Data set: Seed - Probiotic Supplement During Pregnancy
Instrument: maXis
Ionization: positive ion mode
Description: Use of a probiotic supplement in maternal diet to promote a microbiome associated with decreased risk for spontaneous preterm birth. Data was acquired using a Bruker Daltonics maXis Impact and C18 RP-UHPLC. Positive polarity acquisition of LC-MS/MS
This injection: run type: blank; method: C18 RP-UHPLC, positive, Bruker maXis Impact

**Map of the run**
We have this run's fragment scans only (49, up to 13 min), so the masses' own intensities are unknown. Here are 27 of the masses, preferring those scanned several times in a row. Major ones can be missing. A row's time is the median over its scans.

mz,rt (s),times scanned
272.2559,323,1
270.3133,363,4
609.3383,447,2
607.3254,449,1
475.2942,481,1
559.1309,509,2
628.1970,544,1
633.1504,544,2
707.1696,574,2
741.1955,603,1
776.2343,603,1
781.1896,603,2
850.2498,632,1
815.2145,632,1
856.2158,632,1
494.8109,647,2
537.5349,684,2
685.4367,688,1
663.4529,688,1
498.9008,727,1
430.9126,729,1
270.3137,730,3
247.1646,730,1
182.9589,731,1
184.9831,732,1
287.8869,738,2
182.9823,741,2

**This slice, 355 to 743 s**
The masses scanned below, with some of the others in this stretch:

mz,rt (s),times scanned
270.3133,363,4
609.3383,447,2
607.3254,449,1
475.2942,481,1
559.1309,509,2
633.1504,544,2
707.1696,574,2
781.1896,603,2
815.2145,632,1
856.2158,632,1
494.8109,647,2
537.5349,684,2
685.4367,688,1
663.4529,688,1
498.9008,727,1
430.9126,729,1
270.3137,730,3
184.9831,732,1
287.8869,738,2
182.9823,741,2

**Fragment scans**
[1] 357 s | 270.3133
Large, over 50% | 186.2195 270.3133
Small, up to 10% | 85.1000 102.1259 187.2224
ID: Composition C18H40N+; not identified further. This scan alone may not settle the call.

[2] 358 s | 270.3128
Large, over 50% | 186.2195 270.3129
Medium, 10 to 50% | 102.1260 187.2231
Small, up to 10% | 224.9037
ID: Composition C18H40N+; not identified further. This scan alone may not settle the call.

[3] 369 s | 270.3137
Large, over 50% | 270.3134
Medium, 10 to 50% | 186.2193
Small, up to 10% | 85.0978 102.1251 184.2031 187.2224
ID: Tentative composition C18H40N+. This scan alone may not settle the call.

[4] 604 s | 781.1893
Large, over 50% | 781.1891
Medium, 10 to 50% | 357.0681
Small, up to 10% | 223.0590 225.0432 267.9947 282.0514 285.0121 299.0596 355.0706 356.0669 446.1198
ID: Likely siloxane background ion. This scan alone may not settle the call. Confidence 0.92.

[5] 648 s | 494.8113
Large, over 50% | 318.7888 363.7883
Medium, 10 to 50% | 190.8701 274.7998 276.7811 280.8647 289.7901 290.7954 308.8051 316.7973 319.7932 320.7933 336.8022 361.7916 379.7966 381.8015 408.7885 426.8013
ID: Likely inorganic or metal-containing ion. Confidence 0.80.

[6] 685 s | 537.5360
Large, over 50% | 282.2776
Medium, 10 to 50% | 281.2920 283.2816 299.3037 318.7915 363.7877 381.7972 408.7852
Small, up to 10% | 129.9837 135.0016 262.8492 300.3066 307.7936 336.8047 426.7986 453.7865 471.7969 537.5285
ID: [M+H]+ of C34H68N2O2; a weak lead is N-[2-(hexadecanoylamino)ethyl]hexadecanamide, CCCCCCCCCCCCCCCC(=O)NCCNC(=O)CCCCCCCCCCCCCCC or something close to it. This scan alone may not settle the call. Confidence 0.59.
Assigned peaks: 299.3037 = C18H39N2O+; 282.2776 = C18H36NO+

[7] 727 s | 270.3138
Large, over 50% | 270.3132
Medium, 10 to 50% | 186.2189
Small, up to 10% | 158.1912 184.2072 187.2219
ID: Composition C18H40N+; not identified further. This scan alone may not settle the call.

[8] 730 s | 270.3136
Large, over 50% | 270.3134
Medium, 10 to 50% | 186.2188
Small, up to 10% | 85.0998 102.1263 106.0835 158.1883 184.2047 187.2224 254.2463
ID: Composition C18H40N+; not identified further. This scan alone may not settle the call.

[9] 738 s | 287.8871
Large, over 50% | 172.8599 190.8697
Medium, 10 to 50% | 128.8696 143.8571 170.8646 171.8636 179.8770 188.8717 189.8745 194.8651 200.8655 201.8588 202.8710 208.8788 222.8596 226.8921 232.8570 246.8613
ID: Likely inorganic or metal-containing ion. Confidence 0.80.

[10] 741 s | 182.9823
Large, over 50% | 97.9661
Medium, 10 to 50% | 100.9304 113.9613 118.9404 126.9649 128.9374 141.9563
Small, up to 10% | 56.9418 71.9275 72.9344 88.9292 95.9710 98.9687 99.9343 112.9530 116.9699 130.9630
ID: Likely inorganic or metal-containing ion. Confidence 0.80.

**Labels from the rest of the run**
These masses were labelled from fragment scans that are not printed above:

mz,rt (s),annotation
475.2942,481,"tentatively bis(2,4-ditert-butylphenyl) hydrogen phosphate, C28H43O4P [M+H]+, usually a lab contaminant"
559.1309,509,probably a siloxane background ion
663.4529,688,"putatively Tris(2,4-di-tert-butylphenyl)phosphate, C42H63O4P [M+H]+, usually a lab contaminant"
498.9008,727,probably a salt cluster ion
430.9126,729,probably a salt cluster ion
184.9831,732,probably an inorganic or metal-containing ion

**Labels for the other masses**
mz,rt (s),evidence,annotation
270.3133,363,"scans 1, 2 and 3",probably C18H40N+
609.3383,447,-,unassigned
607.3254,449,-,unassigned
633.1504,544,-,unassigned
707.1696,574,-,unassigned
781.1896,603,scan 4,probably a siloxane background ion
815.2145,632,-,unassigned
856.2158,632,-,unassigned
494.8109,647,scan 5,probably an inorganic or metal-containing ion
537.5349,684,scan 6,"tentatively N-[2-(hexadecanoylamino)ethyl]hexadecanamide or an isomer, C34H68N2O2 [M+H]+, usually a lab contaminant"
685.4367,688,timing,"probably [M+Na]+ of the molecule that gives 663.4529 (putatively Tris(2,4-di-tert-butylphenyl)phosphate), usually a lab contaminant"
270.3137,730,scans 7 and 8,probably C18H40N+
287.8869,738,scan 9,probably an inorganic or metal-containing ion
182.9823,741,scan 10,probably an inorganic or metal-containing ion

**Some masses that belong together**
- At 688 s, 2 masses probably come from one molecule, putatively Tris(2,4-di-tert-butylphenyl)phosphate (C42H63O4P), usually a lab contaminant: 663.4529 [M+H]+ and 685.4367 [M+Na]+.